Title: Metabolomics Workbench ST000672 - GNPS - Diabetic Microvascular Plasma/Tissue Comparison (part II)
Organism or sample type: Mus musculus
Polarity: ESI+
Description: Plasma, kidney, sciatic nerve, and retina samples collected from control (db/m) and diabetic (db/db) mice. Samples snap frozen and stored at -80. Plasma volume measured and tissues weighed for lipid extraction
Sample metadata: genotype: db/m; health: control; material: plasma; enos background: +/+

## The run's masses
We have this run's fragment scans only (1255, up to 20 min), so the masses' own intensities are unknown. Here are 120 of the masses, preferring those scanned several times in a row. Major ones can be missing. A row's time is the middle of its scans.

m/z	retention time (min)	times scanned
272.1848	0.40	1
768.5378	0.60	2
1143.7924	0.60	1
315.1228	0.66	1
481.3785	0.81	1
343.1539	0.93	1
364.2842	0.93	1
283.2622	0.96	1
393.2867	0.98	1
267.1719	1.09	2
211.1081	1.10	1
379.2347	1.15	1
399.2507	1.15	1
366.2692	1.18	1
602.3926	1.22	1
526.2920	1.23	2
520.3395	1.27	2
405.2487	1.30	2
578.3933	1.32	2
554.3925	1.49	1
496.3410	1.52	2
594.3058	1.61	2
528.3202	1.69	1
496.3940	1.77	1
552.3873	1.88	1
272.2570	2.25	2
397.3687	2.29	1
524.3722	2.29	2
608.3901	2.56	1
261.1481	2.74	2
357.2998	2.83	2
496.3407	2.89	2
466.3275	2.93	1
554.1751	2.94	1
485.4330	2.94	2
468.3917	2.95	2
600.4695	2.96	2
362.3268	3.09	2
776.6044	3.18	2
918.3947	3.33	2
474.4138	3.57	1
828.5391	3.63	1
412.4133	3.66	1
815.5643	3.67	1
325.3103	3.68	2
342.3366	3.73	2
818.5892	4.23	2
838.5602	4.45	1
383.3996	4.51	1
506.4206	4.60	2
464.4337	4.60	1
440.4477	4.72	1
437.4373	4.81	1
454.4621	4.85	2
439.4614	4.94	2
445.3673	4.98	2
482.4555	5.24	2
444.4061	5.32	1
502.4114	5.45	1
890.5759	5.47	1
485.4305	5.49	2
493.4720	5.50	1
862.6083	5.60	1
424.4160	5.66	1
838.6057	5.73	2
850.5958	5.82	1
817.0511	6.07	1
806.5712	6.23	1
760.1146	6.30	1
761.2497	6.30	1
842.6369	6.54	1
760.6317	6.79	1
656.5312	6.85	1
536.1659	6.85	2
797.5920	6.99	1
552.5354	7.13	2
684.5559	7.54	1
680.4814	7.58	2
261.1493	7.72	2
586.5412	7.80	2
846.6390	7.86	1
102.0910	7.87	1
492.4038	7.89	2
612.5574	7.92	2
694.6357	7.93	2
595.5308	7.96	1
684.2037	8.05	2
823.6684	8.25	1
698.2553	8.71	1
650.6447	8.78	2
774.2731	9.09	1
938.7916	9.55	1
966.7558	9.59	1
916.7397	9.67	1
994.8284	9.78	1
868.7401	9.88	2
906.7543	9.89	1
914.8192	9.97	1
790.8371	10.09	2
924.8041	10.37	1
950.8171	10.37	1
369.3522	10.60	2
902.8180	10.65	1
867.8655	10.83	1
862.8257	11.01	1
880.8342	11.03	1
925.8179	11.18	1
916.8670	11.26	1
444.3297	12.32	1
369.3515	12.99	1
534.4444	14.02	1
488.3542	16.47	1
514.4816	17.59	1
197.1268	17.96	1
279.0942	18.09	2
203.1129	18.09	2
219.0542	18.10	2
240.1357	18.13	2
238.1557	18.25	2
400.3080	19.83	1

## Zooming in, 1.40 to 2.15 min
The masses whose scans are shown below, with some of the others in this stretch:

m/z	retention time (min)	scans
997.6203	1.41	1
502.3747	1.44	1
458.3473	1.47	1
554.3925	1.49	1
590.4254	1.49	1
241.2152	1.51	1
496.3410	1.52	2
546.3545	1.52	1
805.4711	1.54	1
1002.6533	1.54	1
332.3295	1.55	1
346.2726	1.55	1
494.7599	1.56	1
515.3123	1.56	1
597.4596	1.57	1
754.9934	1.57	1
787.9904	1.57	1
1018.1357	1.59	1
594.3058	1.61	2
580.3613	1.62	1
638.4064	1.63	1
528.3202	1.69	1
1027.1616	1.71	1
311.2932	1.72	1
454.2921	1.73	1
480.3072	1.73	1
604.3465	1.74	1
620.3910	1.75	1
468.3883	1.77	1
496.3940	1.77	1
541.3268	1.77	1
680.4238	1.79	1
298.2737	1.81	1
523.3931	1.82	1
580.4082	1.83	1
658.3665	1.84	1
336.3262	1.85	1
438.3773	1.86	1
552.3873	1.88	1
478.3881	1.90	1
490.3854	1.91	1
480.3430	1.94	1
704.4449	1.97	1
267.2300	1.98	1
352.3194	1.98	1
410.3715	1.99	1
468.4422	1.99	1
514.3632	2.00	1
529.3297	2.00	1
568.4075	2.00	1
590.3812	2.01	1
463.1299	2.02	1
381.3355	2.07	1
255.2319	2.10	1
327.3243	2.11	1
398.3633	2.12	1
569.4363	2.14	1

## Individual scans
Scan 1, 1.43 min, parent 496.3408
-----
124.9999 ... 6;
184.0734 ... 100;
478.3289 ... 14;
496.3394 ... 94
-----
Lipid: LPC 16:0 (C24H50NO7P, [M+H]+). The spectrum gives chain length, not branching or attachment site.
Peak formulas, by exact mass: 124.9999 = C2H6O4P+; 184.0734 = C5H15NO4P+; 478.3289 = C24H49NO6P+ loss of H2O; 496.3394 = C24H51NO7P+ precursor

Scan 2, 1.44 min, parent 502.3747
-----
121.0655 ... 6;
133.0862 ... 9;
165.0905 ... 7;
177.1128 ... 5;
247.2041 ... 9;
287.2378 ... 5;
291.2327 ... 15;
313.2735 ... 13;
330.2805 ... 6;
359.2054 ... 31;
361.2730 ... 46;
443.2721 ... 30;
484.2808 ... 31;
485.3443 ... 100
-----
Ion formula C27H52NO7+; adduct and structure open.

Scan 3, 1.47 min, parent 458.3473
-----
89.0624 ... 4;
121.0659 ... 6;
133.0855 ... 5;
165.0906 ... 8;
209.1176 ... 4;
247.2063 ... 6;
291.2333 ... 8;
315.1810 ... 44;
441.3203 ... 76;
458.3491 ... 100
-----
Ion C25H48NO6+, likely [M+NH4]+ of C25H44O6; structure open. Confidence 0.99. Likely class: Benzene and substituted derivatives.
Structure candidates for C25H44O6 [M+NH4]+, most likely first: CCCCCCC(C)(C)c1ccc(OCCOCCOCCOCCOCCO)cc1: 50%; CCCCCCCCCc1ccc(OCCOCCOCCOCCOCCO)cc1: 6%; CCC(C)CCC(CC)c1ccc(OCCOCCOCCOCCOCCO)cc1: 4%; CCCCCC(C)(CC)c1ccc(OCCOCCOCCOCCOCCO)cc1: 4%; other: 36%
Peak formulas, by exact mass: 121.0659 = C8H9O+; 165.0906 = C10H13O2+; 209.1176 = C12H17O3+; 247.2063 = C17H27O+; 315.1810 = C16H27O6+; 441.3203 = C25H45O6+ loss of NH3; 458.3491 = C25H48NO6+ precursor

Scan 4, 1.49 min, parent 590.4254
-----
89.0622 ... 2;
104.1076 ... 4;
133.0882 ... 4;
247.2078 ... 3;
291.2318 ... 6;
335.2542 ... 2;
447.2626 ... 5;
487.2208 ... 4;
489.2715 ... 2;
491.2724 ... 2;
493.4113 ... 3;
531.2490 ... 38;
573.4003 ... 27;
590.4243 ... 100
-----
Ion formula C31H60NO9+; adduct and structure open. Confidence 0.96.
Peak formulas, by exact mass: 247.2078 = C17H27O+; 291.2318 = C19H31O2+; 447.2626 = C22H39O9+; 493.4113 = C27H57O7+ loss of C4H3NO2; 573.4003 = C31H57O9+ loss of NH3; 590.4243 = C31H60NO9+ precursor

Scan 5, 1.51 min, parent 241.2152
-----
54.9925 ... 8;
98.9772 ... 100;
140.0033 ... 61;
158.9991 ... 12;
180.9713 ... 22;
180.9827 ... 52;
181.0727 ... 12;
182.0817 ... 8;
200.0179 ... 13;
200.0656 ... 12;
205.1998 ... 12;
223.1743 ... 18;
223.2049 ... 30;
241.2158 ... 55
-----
Mass differences fit H2O to 223.2049. No confident formula. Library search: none.

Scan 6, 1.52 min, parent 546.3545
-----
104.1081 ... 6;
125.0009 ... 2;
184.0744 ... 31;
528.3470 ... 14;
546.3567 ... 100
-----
Lipid: LPC 20:3 (C28H52NO7P, [M+H]+). The chain is known only by its carbons and double bonds.
Peak formulas, by exact mass: 104.1081 = C5H14NO+; 125.0009 = C2H6O4P+; 184.0744 = C5H15NO4P+; 528.3470 = C28H51NO6P+ loss of H2O; 546.3567 = C28H53NO7P+ precursor

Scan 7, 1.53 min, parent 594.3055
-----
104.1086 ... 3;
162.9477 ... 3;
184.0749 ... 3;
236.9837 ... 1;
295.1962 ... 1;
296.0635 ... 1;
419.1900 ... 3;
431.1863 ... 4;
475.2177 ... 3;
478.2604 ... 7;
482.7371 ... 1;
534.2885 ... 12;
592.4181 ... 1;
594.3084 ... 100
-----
Mass differences fit C2H4O2 to 534.2885. Candidate ion formulas, none certain: C29H49NNaO8S+ 0.17. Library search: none.

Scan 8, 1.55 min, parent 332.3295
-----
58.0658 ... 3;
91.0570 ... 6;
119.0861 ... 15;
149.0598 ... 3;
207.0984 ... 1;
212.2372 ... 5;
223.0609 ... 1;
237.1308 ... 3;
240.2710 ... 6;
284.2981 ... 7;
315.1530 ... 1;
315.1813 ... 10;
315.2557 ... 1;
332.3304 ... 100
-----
Tentative composition C23H42N+. A better scan would help confirm this.

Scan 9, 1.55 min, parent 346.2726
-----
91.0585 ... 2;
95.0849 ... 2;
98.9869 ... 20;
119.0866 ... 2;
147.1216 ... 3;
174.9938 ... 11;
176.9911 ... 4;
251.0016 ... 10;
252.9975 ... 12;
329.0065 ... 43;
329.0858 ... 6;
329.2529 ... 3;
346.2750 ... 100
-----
Tentative composition C20H37NNaO2+. This ion alone may not settle the call.

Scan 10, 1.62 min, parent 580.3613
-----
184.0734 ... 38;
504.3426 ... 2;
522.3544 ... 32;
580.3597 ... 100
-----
A weak lead: PC 20:1;O, C28H54NO9P, [M+H]+. This ion alone may not settle the call. Confidence 0.62.
Peak formulas, by exact mass: 184.0734 = C5H15NO4P+; 522.3544 = C26H53NO7P+ loss of C2H2O2; 580.3597 = C28H55NO9P+ precursor

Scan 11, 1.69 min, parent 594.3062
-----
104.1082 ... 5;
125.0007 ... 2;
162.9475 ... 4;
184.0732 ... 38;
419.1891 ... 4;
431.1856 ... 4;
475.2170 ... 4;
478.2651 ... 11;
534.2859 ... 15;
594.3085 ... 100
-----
Mass differences fit C2H4O2 to 534.2859. By mass alone: 104.1082 C5H14NO+. Candidate ion formulas, none certain: C29H49NNaO8S+ 0.21. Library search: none.

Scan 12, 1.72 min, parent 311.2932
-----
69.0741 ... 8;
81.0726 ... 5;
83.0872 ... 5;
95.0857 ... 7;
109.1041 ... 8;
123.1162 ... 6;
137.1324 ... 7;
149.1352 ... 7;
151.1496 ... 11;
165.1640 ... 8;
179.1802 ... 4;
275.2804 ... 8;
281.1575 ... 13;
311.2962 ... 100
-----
Ion formula C20H39O2+; adduct and structure open. A better scan would help confirm this.

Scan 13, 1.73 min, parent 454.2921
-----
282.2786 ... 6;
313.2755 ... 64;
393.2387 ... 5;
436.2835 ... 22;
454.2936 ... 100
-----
[M+H]+ of LPE 16:0, C21H44NO7P (rule-based lipid annotation). Branching and the place of the chain on the backbone are not determined.
Peak formulas, by exact mass: 282.2786 = C18H36NO+; 313.2755 = C19H37O3+; 436.2835 = C21H43NO6P+ loss of H2O; 454.2936 = C21H45NO7P+ precursor

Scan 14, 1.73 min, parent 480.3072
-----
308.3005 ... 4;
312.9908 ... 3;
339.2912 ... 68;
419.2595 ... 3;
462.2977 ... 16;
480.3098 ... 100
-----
LPE 18:1, C23H46NO7P, [M+H]+; lysophosphatidylethanolamine by its class-specific fragments. The chain is known only by its carbons and double bonds.
Peak formulas, by exact mass: 339.2912 = C21H39O3+; 419.2595 = C21H40O6P+ loss of C2H7NO; 462.2977 = C23H45NO6P+ loss of H2O; 480.3098 = C23H47NO7P+ precursor

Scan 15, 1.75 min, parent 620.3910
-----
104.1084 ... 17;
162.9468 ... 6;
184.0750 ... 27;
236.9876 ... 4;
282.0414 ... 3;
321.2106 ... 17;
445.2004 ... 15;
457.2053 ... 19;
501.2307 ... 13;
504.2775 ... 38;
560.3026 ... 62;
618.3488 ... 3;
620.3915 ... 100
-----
Tentative composition C31H59NO9P+.

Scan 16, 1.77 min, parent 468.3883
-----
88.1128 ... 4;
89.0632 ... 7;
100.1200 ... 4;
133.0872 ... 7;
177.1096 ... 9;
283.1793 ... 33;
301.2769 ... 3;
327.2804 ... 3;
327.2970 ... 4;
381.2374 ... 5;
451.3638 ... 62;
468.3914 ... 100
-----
Tentative composition C24H54NO7+. This spectrum alone may not be enough to confirm it. Confidence 0.69.
Peak formulas, by exact mass: 451.3638 = C24H51O7+ loss of NH3; 468.3914 = C24H54NO7+ precursor

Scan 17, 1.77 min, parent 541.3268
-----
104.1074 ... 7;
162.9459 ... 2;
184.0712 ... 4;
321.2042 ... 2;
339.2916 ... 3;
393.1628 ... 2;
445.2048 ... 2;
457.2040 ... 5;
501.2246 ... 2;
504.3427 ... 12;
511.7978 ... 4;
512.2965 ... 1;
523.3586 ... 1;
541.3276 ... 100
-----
By mass alone: 104.1074 C5H14NO+. No confident formula. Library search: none.

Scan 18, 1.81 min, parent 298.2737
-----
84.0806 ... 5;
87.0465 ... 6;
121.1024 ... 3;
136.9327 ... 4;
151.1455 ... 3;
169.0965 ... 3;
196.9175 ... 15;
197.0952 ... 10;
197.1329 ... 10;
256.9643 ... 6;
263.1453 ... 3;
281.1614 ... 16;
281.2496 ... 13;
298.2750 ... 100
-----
Ion C18H36NO2+, likely [M+H]+ of C18H35NO2; structure open.

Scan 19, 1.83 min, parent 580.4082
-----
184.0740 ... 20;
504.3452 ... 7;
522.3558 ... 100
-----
Tentative composition C28H59N3O7P+. A better scan would help confirm this. Confidence 0.72.
Peak formulas, by exact mass: 184.0740 = C5H15NO4P+; 504.3452 = C26H51NO6P+ loss of C2H8N2O; 522.3558 = C26H53NO7P+ loss of C2H6N2

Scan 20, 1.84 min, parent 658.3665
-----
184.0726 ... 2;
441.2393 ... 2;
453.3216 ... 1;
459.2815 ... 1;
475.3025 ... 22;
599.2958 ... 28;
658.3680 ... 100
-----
Tentative composition C31H58NNaO10P+.
Peak formulas, by exact mass: 599.2958 = C28H49NaO10P+ loss of C3H9N; 658.3680 = C31H58NNaO10P+ precursor

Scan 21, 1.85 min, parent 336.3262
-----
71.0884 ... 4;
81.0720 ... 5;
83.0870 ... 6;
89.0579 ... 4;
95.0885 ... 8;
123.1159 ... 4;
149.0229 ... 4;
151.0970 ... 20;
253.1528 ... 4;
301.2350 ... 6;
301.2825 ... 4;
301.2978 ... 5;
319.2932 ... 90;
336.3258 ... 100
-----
Tentative composition C22H42NO+.

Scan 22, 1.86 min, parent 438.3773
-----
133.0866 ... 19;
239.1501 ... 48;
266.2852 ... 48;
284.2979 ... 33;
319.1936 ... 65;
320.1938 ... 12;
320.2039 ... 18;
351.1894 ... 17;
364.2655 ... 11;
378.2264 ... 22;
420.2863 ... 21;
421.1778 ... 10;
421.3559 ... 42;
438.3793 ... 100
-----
Tentative composition C23H52NO6+. This spectrum alone may not be enough to confirm it.

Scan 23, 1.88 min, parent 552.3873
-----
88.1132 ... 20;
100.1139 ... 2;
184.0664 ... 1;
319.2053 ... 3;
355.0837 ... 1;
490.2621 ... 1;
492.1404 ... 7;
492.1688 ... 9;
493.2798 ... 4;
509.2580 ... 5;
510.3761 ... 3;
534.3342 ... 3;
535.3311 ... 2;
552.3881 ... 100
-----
Mass differences fit C2H2O to 510.3761. By mass alone: 88.1132 C5H14N+. No confident formula. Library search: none.

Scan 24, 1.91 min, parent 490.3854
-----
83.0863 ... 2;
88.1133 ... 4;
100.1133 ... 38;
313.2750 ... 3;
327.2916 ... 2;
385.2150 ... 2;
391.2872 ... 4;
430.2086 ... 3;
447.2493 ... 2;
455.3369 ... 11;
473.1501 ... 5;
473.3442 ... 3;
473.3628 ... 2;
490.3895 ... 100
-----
Tentative composition C30H52NO4+. Confidence 0.74.
Peak formulas, by exact mass: 83.0863 = C6H11+; 88.1133 = C5H14N+; 100.1133 = C6H14N+; 313.2750 = C19H37O3+; 327.2916 = C20H39O3+; 391.2872 = C24H39O4+ loss of C6H13N; 473.3628 = C30H49O4+ loss of NH3; 490.3895 = C30H52NO4+ precursor

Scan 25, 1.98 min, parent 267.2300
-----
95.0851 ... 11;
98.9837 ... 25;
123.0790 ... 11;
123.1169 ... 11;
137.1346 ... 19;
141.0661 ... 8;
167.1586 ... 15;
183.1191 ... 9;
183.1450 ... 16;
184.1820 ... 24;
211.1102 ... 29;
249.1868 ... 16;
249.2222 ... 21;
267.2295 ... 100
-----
By mass alone: 123.1169 C9H15+. No confident formula. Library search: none.

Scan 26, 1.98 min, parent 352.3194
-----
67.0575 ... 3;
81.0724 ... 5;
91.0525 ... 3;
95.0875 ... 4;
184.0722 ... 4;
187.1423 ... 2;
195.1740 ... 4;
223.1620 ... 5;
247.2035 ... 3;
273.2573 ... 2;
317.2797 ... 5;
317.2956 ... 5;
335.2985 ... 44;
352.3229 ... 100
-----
Ion formula C22H42NO2+; adduct and structure open. A better scan would help confirm this.

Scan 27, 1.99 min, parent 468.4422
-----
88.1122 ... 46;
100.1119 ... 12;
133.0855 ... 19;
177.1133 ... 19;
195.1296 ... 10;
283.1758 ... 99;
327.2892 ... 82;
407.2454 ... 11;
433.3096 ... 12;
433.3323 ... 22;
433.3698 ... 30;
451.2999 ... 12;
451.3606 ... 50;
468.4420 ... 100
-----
By mass alone: 100.1119 C6H14N+, 88.1122 C5H14N+. No confident formula. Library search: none.

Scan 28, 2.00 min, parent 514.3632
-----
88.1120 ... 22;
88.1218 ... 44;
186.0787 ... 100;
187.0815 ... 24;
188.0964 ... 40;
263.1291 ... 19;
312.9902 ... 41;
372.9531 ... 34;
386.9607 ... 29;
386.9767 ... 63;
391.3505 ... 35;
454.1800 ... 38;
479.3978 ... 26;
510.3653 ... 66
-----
By mass alone: 88.1120 C5H14N+. No confident formula. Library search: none.

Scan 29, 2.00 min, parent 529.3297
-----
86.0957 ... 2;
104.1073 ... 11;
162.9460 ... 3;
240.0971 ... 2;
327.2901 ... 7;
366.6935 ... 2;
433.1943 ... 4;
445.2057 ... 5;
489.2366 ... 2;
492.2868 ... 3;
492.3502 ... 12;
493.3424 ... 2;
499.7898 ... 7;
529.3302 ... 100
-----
By mass alone: 104.1073 C5H14NO+, 86.0957 C5H12N+. No confident formula. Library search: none.

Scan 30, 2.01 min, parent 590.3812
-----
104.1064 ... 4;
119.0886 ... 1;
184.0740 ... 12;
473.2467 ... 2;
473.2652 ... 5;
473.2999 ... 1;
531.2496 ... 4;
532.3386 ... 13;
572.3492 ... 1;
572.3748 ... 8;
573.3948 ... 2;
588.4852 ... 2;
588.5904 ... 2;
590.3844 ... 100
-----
Mass differences fit H2O to 572.3748. By mass alone: 104.1064 C5H14NO+. Candidate ion formulas, none certain: C30H57NO8P+ 0.23. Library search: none.

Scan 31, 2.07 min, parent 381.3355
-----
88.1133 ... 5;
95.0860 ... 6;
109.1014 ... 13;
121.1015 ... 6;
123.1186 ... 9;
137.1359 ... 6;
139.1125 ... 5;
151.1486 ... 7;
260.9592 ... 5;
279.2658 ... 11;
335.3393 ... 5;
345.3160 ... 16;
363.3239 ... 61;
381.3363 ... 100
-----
Tentative composition C24H45O3+.

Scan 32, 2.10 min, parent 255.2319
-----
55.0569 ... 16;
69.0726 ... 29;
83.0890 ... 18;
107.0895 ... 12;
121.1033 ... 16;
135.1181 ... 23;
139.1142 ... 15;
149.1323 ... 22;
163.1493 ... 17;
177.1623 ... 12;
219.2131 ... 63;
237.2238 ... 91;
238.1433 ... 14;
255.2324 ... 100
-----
Ion formula C16H31O2+; adduct and structure open.

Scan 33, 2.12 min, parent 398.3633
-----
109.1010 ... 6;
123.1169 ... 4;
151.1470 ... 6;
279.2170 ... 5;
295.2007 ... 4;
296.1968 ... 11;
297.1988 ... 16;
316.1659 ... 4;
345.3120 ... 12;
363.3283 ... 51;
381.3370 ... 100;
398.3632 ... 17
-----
Ion C24H48NO3+, likely [M+NH4]+ of C24H44O3; structure open. Confidence 0.95.
Structure candidates for C24H44O3 [M+NH4]+, most likely first: O=C1CCCCCCCCCCCCCCCCCCC(=O)OCCCC1 (in silico): 7%; other: 93%
Peak formulas, by exact mass: 109.1010 = C8H13+; 123.1169 = C9H15+; 363.3283 = C24H43O2+ loss of H2O + NH3; 381.3370 = C24H45O3+ loss of NH3; 398.3632 = C24H48NO3+ precursor

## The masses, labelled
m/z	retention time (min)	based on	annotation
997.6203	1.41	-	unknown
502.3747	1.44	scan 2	probably C27H52NO7+
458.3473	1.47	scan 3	probably C25H44O6 [M+NH4]+
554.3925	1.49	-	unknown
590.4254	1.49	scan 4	C31H60NO9+
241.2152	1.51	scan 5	unknown
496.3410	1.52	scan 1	LPC 16:0, C24H50NO7P [M+H]+
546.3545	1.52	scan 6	LPC 20:3, C28H52NO7P [M+H]+
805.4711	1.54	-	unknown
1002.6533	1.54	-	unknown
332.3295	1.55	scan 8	tentatively C23H42N+
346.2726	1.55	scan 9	tentatively C20H37NNaO2+
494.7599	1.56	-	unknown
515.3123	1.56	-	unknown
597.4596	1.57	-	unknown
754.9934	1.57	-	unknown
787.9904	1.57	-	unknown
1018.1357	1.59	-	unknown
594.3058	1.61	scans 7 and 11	unknown
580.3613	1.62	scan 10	tentatively PC 20:1;O, C28H54NO9P [M+H]+
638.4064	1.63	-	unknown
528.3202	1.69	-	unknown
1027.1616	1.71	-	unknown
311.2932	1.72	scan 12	probably C20H39O2+
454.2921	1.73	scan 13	LPE 16:0, C21H44NO7P [M+H]+
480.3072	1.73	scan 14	LPE 18:1, C23H46NO7P [M+H]+
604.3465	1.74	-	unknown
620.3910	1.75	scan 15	tentatively C31H59NO9P+
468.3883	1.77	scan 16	tentatively C24H54NO7+
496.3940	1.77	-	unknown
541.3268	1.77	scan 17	unknown
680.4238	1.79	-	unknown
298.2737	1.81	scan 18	probably C18H35NO2 [M+H]+
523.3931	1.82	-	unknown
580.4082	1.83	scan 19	tentatively C28H59N3O7P+
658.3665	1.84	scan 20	tentatively C31H58NNaO10P+
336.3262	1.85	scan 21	tentatively C22H42NO+
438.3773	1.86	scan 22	tentatively C23H52NO6+
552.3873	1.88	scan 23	unknown
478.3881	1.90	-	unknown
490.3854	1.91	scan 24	tentatively C30H52NO4+
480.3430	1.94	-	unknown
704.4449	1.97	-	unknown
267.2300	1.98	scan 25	unknown
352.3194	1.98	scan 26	probably C22H42NO2+
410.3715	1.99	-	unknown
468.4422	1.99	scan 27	unknown
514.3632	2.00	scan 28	unknown
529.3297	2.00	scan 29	unknown
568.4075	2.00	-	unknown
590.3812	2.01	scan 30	unknown
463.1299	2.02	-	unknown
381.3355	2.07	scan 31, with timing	probably [M+H]+ of the molecule that gives 398.3633 (C24H44O3)
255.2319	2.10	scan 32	probably C16H31O2+
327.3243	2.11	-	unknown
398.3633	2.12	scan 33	probably C24H44O3 [M+NH4]+
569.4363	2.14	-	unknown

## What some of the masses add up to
- At 2.12 min, 2 masses probably come from one molecule, C24H44O3: 398.3633 [M+NH4]+ and 381.3355 [M+H]+.